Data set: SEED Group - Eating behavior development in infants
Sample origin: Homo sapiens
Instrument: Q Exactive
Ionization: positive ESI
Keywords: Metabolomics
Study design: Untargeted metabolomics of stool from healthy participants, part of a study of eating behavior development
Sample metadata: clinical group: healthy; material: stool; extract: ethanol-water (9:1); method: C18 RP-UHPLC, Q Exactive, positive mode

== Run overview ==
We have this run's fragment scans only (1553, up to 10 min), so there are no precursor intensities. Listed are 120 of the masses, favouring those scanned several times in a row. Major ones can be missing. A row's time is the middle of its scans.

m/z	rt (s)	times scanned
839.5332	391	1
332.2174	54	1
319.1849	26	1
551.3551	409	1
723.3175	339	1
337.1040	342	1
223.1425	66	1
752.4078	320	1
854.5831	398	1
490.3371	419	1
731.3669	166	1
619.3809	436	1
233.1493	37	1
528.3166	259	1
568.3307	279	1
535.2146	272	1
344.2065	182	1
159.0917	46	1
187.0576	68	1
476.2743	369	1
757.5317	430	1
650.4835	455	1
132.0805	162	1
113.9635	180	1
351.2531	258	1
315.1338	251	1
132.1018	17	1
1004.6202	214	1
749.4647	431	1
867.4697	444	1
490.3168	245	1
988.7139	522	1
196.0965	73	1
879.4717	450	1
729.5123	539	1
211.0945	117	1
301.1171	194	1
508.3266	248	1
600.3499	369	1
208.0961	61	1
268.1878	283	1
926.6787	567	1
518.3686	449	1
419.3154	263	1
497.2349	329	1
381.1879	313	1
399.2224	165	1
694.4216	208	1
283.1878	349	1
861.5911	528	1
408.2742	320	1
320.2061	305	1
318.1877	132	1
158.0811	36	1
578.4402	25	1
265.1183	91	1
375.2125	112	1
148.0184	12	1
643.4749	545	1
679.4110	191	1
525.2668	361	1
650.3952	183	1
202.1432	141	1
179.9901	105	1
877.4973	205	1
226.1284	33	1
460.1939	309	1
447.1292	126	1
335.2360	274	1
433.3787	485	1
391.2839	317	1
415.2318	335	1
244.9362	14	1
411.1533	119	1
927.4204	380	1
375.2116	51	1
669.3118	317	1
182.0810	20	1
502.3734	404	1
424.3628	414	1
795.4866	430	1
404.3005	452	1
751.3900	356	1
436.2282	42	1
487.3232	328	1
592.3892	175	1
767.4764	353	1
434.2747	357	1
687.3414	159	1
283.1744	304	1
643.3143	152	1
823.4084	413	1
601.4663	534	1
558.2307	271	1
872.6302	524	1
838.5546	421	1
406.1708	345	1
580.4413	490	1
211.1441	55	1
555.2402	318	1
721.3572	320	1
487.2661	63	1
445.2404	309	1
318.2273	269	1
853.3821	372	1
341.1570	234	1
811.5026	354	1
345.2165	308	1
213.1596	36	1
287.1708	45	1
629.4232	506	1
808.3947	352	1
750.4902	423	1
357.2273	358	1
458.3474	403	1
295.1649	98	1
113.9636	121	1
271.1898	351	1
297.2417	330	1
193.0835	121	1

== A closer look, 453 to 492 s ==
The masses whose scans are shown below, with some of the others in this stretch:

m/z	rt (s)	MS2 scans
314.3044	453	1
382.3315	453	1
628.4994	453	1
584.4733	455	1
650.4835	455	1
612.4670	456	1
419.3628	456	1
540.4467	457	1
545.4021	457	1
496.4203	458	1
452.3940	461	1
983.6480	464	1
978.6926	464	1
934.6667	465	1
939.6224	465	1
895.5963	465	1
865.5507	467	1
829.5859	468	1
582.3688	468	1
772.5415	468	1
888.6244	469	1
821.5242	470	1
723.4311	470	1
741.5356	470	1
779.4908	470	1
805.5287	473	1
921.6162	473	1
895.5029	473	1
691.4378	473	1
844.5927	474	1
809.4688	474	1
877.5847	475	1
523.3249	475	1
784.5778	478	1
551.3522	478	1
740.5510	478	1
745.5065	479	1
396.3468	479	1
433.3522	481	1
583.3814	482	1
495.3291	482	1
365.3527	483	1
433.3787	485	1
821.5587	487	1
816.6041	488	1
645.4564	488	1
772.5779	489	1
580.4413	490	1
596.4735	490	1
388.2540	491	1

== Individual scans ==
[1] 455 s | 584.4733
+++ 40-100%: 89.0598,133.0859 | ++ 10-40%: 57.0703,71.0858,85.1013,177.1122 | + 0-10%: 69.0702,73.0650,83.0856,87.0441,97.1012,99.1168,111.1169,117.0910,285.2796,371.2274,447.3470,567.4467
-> Tentatively CCCCCCCCCCCCCCOCCOCCOCCOCCOCCOCCOCCOCCO or a related isomer (C30H62O9, [M+NH4]+). Confidence 0.50.
Peak formulas, by exact mass:
  57.0703 C4H9+
  71.0858 C5H11+
  73.0650 C4H9O+
  83.0856 C6H11+
  85.1013 C6H13+
  87.0441 C4H7O2+
  89.0598 C4H9O2+
  97.1012 C7H13+
  117.0910 C6H13O2+
  177.1122 C8H17O4+
  285.2796 C18H37O2+

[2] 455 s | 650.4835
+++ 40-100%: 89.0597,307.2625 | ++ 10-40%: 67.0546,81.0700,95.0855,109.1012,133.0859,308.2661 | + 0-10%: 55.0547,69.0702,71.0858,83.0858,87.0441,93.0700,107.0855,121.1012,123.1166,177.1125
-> C34H68NO10+; most likely C34H64O10 as [M+NH4]+. No structure assigned. Confidence 0.86.
Structure candidates for C34H64O10 [M+NH4]+, most likely first:
  CCCCCC=CCC=CCCCCCCCC(=O)OCCOCCOCCOCCOCCOCCOCCOCCO (in silico) 20%
  other 80%
Peak formulas, by exact mass:
  55.0547 C4H7+
  67.0546 C5H7+
  69.0702 C5H9+
  71.0858 C5H11+
  81.0700 C6H9+
  83.0858 C6H11+
  87.0441 C4H7O2+
  93.0700 C7H9+
  95.0855 C7H11+
  107.0855 C8H11+
  109.1012 C8H13+
  121.1012 C9H13+
  123.1166 C9H15+
  307.2625 C20H35O2+

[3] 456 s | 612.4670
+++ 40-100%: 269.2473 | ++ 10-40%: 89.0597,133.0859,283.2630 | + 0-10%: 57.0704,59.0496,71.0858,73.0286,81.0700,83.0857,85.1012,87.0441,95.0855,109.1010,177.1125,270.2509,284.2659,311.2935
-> C31H66NO10+; most likely C31H62O10 as [M+NH4]+. No structure assigned. Confidence 0.97.
Structure candidates for C31H62O10 [M+NH4]+, most likely first:
  CCCCCCCCCCCCCCC(=O)OCCOCCOCCOCCOCCOCCOCCOCCO (in silico) 17%
  CC(C)CCCCCCCCCCCC(=O)OCCOCCOCCOCCOCCOCCOCCOCCO (in silico) 3%
  other 80%
Peak formulas, by exact mass:
  57.0704 C4H9+
  71.0858 C5H11+
  81.0700 C6H9+
  85.1012 C6H13+
  87.0441 C4H7O2+
  89.0597 C4H9O2+
  95.0855 C7H11+
  177.1125 C8H17O4+
  269.2473 C17H33O2+
  283.2630 C18H35O2+
  311.2935 C20H39O2+

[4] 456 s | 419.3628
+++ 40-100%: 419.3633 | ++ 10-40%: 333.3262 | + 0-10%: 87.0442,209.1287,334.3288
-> The ion is C26H47N2O2+. This scan alone may not settle the call. Confidence 0.95.
Peak formulas, by exact mass:
  87.0442 C4H7O2+
  209.1287 C11H17N2O2+
  333.3262 C22H41N2+ (loss of C4H6O2)
  419.3633 C26H47N2O2+ (precursor)

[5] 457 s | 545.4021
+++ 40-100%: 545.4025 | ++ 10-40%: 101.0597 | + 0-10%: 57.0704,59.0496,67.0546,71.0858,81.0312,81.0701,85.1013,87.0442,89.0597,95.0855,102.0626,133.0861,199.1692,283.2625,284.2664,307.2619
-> Tentatively CCCCCCCCCCCCCCOCCOCCOCCOCCOCCOCCOCCO or a related isomer (C28H58O8, [M+Na]+). Confidence 0.51. Likely class: Organooxygen compounds. This ion alone may not settle the call.
Peak formulas, by exact mass:
  57.0704 C4H9+
  59.0496 C3H7O+
  67.0546 C5H7+
  71.0858 C5H11+
  81.0312 C3H6NaO+
  81.0701 C6H9+
  85.1013 C6H13+
  87.0442 C4H7O2+
  95.0855 C7H11+
  101.0597 C5H9O2+
  199.1692 C12H23O2+
  283.2625 C18H35O2+
  307.2619 C18H36NaO2+
  545.4025 C28H58NaO8+ (precursor)

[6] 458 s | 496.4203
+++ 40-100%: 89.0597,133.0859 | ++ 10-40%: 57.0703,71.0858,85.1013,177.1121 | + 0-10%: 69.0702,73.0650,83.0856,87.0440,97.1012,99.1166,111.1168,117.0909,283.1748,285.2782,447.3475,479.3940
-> Tentatively 3,6,9,12,15,18-Hexaoxadotriacontan-1-ol, CCCCCCCCCCCCCCOCCOCCOCCOCCOCCOCCO or a related isomer (C26H54O7, [M+NH4]+). Confidence 0.58.
Peak formulas, by exact mass:
  57.0703 C4H9+
  71.0858 C5H11+
  73.0650 C4H9O+
  85.1013 C6H13+
  97.1012 C7H13+
  283.1748 C12H27O7+
  479.3940 C26H55O7+ (loss of NH3)

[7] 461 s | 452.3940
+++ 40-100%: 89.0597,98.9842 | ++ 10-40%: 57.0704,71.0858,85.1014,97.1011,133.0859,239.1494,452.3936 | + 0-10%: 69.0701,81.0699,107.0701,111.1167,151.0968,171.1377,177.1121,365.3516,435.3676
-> C24H54NO6+; most likely C24H50O6 as [M+NH4]+. No structure assigned. Confidence 0.96. Likely class: Organooxygen compounds.
Structure candidates for C24H50O6 [M+NH4]+, most likely first:
  CCCCCCCCCCCCCCOCCOCCOCCOCCOCCO 35%
  other 65%
Peak formulas, by exact mass:
  57.0704 C4H9+
  69.0701 C5H9+
  71.0858 C5H11+
  85.1014 C6H13+
  97.1011 C7H13+
  111.1167 C8H15+
  239.1494 C10H23O6+
  435.3676 C24H51O6+ (loss of NH3)
  452.3936 C24H54NO6+ (precursor)

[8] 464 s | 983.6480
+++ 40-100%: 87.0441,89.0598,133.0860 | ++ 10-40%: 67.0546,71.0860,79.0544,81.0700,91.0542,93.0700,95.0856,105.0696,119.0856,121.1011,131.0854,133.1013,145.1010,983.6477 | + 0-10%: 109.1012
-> Best ion formula, uncertain: C48H96NaO18+. This ion alone may not settle the call. Confidence 0.69.
Peak formulas, by exact mass:
  67.0546 C5H7+
  71.0860 C5H11+
  79.0544 C6H7+
  81.0700 C6H9+
  87.0441 C4H7O2+
  89.0598 C4H9O2+
  91.0542 C7H7+
  93.0700 C7H9+
  95.0856 C7H11+
  105.0696 C8H9+
  109.1012 C8H13+
  119.0856 C9H11+
  121.1011 C9H13+
  131.0854 C10H11+
  145.1010 C11H13+
  983.6477 C48H96NaO18+ (precursor)

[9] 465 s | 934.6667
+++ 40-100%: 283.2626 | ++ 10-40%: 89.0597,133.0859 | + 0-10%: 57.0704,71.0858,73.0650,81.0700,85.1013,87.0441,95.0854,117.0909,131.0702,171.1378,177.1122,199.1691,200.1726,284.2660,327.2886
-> Likely CCCCCCCCCCCCCCCC(=O)OCCOCCOCCOCCOCCOCCOCCOCCOCCOCCOCCOCCOCCOCCOCCO or a close isomer (C46H92O17, [M+NH4]+). Confidence 0.71. Likely class: Fatty Acyls.
Peak formulas, by exact mass:
  87.0441 C4H7O2+
  89.0597 C4H9O2+
  283.2626 C18H35O2+

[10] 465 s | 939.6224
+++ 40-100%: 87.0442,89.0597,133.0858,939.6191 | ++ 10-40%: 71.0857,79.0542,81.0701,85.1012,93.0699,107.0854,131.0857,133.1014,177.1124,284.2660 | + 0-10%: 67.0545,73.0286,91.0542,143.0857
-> Elutes with scan 9, and the two masses fit one molecule, C46H92O17, as [M+NH4]+ there and [M+Na]+ here. Tentatively CCCCCCCCCCCCCCCC(=O)OCCOCCOCCOCCOCCOCCOCCOCCOCCOCCOCCOCCOCCOCCOCCO or a related isomer (C46H92O17, [M+Na]+). This ion alone may not settle the call. Confidence 0.66.
Peak formulas, by exact mass:
  67.0545 C5H7+
  71.0857 C5H11+
  73.0286 C3H5O2+
  79.0542 C6H7+
  81.0701 C6H9+
  85.1012 C6H13+
  87.0442 C4H7O2+
  89.0597 C4H9O2+
  91.0542 C7H7+
  93.0699 C7H9+
  107.0854 C8H11+
  131.0857 C10H11+
  143.0857 C11H11+
  177.1124 C8H17O4+
  939.6191 C46H92NaO17+ (precursor)

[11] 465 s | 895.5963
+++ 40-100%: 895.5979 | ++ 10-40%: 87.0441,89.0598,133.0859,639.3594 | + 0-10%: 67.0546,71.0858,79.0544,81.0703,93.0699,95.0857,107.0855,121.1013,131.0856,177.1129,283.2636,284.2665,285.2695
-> Tentatively CCCCCCCCCCCCCCCC(=O)OCCOCCOCCOCCOCCOCCOCCOCCOCCOCCOCCOCCOCCOCCO or a related isomer (C44H88O16, [M+Na]+). This ion alone may not settle the call. Confidence 0.54.
Peak formulas, by exact mass:
  67.0546 C5H7+
  71.0858 C5H11+
  79.0544 C6H7+
  81.0703 C6H9+
  87.0441 C4H7O2+
  89.0598 C4H9O2+
  93.0699 C7H9+
  95.0857 C7H11+
  107.0855 C8H11+
  121.1013 C9H13+
  131.0856 C10H11+
  177.1129 C8H17O4+
  283.2636 C18H35O2+
  895.5979 C44H88NaO16+ (precursor)

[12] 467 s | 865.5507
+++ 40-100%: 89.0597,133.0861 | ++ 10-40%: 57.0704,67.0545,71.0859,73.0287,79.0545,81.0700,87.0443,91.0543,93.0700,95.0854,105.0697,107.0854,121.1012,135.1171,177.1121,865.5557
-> C42H82NaO16+; most likely C42H82O16 as [M+Na]+. No structure assigned. This ion alone may not settle the call. Confidence 0.89.
Peak formulas, by exact mass:
  57.0704 C4H9+
  67.0545 C5H7+
  71.0859 C5H11+
  73.0287 C3H5O2+
  79.0545 C6H7+
  81.0700 C6H9+
  87.0443 C4H7O2+
  89.0597 C4H9O2+
  91.0543 C7H7+
  93.0700 C7H9+
  95.0854 C7H11+
  105.0697 C8H9+
  107.0854 C8H11+
  121.1012 C9H13+
  135.1171 C10H15+
  177.1121 C8H17O4+
  865.5557 C42H82NaO16+ (precursor)

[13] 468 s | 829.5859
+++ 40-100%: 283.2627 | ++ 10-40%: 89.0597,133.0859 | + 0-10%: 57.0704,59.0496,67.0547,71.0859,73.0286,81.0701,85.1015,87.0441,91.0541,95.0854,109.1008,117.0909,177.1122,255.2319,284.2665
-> Tentatively CCCCCCCCCCCCCCCC(=O)OCCOCCOCCOCCOCCOCCOCCOCCOCCOCCOCCOCCOCCO or a related isomer (C42H84O15, [M+H]+). Confidence 0.65.
Peak formulas, by exact mass:
  59.0496 C3H7O+
  87.0441 C4H7O2+
  89.0597 C4H9O2+
  283.2627 C18H35O2+

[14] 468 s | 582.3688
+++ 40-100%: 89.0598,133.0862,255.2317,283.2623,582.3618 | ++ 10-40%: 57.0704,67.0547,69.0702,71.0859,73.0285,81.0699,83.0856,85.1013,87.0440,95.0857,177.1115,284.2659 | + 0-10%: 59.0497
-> [2M+NH4]+ of C12H26O7, probably Hexaethylene glycol, OCCOCCOCCOCCOCCOCCO. This ion alone may not settle the call. Confidence 0.80.
Peak formulas, by exact mass:
  57.0704 C4H9+
  59.0497 C3H7O+
  67.0547 C5H7+
  69.0702 C5H9+
  71.0859 C5H11+
  73.0285 C3H5O2+
  81.0699 C6H9+
  83.0856 C6H11+
  85.1013 C6H13+
  87.0440 C4H7O2+
  89.0598 C4H9O2+
  95.0857 C7H11+
  177.1115 C8H17O4+
  255.2317 C16H31O2+
  283.2623 C18H35O2+

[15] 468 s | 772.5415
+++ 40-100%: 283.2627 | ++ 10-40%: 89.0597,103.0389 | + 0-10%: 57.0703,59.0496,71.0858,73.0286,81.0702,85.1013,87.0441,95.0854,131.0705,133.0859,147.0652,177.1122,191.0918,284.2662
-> Likely CCCCCCCCCCCCCCCC(=O)OCCOCCOCCOCCOCCOCCOCCOCCOCCOCCOCC(=O)O or a close isomer (C38H74O14, [M+NH4]+). Confidence 0.72.
Peak formulas, by exact mass:
  87.0441 C4H7O2+
  89.0597 C4H9O2+
  103.0389 C4H7O3+
  283.2627 C18H35O2+

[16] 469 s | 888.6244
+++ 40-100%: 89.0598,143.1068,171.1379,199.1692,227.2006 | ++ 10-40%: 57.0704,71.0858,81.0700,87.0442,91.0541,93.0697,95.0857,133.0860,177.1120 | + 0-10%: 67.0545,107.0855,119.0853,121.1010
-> C44H90NO16+; most likely C44H86O16 as [M+NH4]+. No structure assigned. Confidence 0.75.
Peak formulas, by exact mass:
  57.0704 C4H9+
  67.0545 C5H7+
  71.0858 C5H11+
  81.0700 C6H9+
  87.0442 C4H7O2+
  89.0598 C4H9O2+
  91.0541 C7H7+
  93.0697 C7H9+
  95.0857 C7H11+
  107.0855 C8H11+
  119.0853 C9H11+
  121.1010 C9H13+
  143.1068 C8H15O2+
  171.1379 C10H19O2+
  177.1120 C8H17O4+
  199.1692 C12H23O2+
  227.2006 C14H27O2+

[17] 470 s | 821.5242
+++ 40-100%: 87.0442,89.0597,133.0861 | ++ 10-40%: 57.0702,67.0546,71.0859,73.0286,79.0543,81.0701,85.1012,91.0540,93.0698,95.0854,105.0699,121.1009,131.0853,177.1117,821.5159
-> C40H78NaO15+; most likely C40H78O15 as [M+Na]+. No structure assigned. This ion alone may not settle the call. Confidence 0.85.
Peak formulas, by exact mass:
  57.0702 C4H9+
  67.0546 C5H7+
  71.0859 C5H11+
  73.0286 C3H5O2+
  79.0543 C6H7+
  81.0701 C6H9+
  85.1012 C6H13+
  87.0442 C4H7O2+
  89.0597 C4H9O2+
  91.0540 C7H7+
  93.0698 C7H9+
  95.0854 C7H11+
  105.0699 C8H9+
  121.1009 C9H13+
  131.0853 C10H11+
  177.1117 C8H17O4+
  821.5159 C40H78NaO15+ (precursor)

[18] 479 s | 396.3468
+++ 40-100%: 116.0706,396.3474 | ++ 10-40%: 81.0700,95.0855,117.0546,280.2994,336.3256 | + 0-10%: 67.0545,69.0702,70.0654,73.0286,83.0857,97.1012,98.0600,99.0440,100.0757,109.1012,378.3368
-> The ion is C24H46NO3+. Confidence 0.96.
Peak formulas, by exact mass:
  67.0545 C5H7+
  69.0702 C5H9+
  70.0654 C4H8N+
  73.0286 C3H5O2+
  81.0700 C6H9+
  83.0857 C6H11+
  95.0855 C7H11+
  97.1012 C7H13+
  98.0600 C5H8NO+
  99.0440 C5H7O2+
  100.0757 C5H10NO+
  109.1012 C8H13+
  116.0706 C5H10NO2+
  117.0546 C5H9O3+
  280.2994 C19H38N+
  336.3256 C22H42NO+ (loss of C2H4O2)
  378.3368 C24H44NO2+ (loss of H2O)
  396.3474 C24H46NO3+ (precursor)

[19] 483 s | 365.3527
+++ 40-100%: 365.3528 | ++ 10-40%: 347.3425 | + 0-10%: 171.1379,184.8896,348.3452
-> The ion is C23H45N2O+. Confidence 0.97.
Peak formulas, by exact mass:
  347.3425 C23H43N2+ (loss of H2O)
  365.3528 C23H45N2O+ (precursor)

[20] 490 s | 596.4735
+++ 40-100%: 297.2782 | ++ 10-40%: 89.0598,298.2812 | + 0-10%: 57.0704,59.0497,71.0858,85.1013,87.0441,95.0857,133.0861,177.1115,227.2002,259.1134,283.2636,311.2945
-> C31H66NO9+; most likely C31H62O9 as [M+NH4]+. No structure assigned. Confidence 0.91.
Structure candidates for C31H62O9 [M+NH4]+, most likely first:
  CCCCCCCCCCCCCCCCC(=O)OCCOCCOCCOCCOCCOCCOCCO (in silico) 20%
  other 80%
Peak formulas, by exact mass:
  297.2782 C19H37O2+

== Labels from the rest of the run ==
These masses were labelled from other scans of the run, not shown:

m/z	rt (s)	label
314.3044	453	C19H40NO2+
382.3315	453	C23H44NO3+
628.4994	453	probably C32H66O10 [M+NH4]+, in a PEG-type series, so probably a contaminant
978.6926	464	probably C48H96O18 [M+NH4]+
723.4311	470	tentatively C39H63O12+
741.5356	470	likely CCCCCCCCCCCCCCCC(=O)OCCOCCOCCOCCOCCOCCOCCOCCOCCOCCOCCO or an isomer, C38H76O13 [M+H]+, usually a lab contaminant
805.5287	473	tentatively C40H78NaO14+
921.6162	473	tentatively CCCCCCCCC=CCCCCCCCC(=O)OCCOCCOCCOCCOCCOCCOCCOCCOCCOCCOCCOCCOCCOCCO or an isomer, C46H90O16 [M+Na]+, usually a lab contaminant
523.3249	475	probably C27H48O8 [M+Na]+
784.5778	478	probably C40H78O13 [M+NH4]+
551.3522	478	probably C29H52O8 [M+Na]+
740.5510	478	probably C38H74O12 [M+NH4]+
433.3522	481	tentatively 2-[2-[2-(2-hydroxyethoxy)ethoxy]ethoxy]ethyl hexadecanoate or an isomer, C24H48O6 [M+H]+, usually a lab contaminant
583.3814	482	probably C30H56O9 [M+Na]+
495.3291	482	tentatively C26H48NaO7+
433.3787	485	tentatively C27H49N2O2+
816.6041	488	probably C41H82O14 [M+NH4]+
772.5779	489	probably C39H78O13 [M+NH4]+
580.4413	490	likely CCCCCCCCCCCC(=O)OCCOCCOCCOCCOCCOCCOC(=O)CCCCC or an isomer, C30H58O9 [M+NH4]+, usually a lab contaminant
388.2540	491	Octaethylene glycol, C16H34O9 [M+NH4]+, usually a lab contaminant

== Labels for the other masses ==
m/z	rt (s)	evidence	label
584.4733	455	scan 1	tentatively CCCCCCCCCCCCCCOCCOCCOCCOCCOCCOCCOCCOCCO or an isomer, C30H62O9 [M+NH4]+, usually a lab contaminant
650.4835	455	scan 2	probably C34H64O10 [M+NH4]+
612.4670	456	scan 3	probably C31H62O10 [M+NH4]+
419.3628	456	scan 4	probably C26H47N2O2+
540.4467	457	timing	probably [M+NH4]+ of the molecule that gives 545.4021 (tentatively CCCCCCCCCCCCCCOCCOCCOCCOCCOCCOCCOCCO or an isomer), usually a lab contaminant
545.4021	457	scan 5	tentatively CCCCCCCCCCCCCCOCCOCCOCCOCCOCCOCCOCCO or an isomer, C28H58O8 [M+Na]+, usually a lab contaminant
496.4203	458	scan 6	tentatively 3,6,9,12,15,18-Hexaoxadotriacontan-1-ol or an isomer, C26H54O7 [M+NH4]+, usually a lab contaminant
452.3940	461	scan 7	probably C24H50O6 [M+NH4]+, in a PEG-type series, so probably a contaminant
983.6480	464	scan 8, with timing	probably [M+Na]+ of the molecule that gives 978.6926 (C48H96O18)
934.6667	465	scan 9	likely CCCCCCCCCCCCCCCC(=O)OCCOCCOCCOCCOCCOCCOCCOCCOCCOCCOCCOCCOCCOCCOCCO or an isomer, C46H92O17 [M+NH4]+, usually a lab contaminant
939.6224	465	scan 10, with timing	probably [M+Na]+ of the molecule that gives 934.6667 (C46H92O17), usually a lab contaminant
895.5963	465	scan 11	tentatively CCCCCCCCCCCCCCCC(=O)OCCOCCOCCOCCOCCOCCOCCOCCOCCOCCOCCOCCOCCOCCO or an isomer, C44H88O16 [M+Na]+, usually a lab contaminant
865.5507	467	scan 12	probably C42H82O16 [M+Na]+
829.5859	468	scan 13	tentatively CCCCCCCCCCCCCCCC(=O)OCCOCCOCCOCCOCCOCCOCCOCCOCCOCCOCCOCCOCCO or an isomer, C42H84O15 [M+H]+, usually a lab contaminant
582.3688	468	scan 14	likely Hexaethylene glycol, C12H26O7 [2M+NH4]+, usually a lab contaminant
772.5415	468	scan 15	likely CCCCCCCCCCCCCCCC(=O)OCCOCCOCCOCCOCCOCCOCCOCCOCCOCCOCC(=O)O or an isomer, C38H74O14 [M+NH4]+, usually a lab contaminant
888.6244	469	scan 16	probably C44H86O16 [M+NH4]+
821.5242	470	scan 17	probably C40H78O15 [M+Na]+
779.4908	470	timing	probably [M+K]+ of the molecule that gives 741.5356 (C38H76O13), usually a lab contaminant
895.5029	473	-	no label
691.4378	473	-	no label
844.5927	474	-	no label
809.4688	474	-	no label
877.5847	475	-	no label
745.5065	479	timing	probably [M+Na]+ of the molecule that gives 740.5510 (C38H74O12)
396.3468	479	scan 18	C24H46NO3+
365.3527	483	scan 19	C23H45N2O+
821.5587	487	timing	probably [M+Na]+ of the molecule that gives 816.6041 (C41H82O14)
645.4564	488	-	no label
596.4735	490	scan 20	probably C31H62O9 [M+NH4]+

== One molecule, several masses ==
- At 457 s, 2 masses probably come from one molecule, tentatively CCCCCCCCCCCCCCOCCOCCOCCOCCOCCOCCOCCO or an isomer (C28H58O8), usually a lab contaminant: 545.4021 [M+Na]+ and 540.4467 [M+NH4]+.
- At 464 s, 2 masses probably come from one molecule, C48H96O18: 978.6926 [M+NH4]+ and 983.6480 [M+Na]+.
- At 465 s, 2 masses probably come from one molecule, likely CCCCCCCCCCCCCCCC(=O)OCCOCCOCCOCCOCCOCCOCCOCCOCCOCCOCCOCCOCCOCCOCCO or an isomer (C46H92O17), usually a lab contaminant: 934.6667 [M+NH4]+ and 939.6224 [M+Na]+.
- At 470 s, 2 masses probably come from one molecule, likely CCCCCCCCCCCCCCCC(=O)OCCOCCOCCOCCOCCOCCOCCOCCOCCOCCOCCO or an isomer (C38H76O13), usually a lab contaminant: 741.5356 [M+H]+ and 779.4908 [M+K]+.
- At 478 s, 2 masses probably come from one molecule, C38H74O12: 740.5510 [M+NH4]+ and 745.5065 [M+Na]+.
- At 488 s, 2 masses probably come from one molecule, C41H82O14: 816.6041 [M+NH4]+ and 821.5587 [M+Na]+.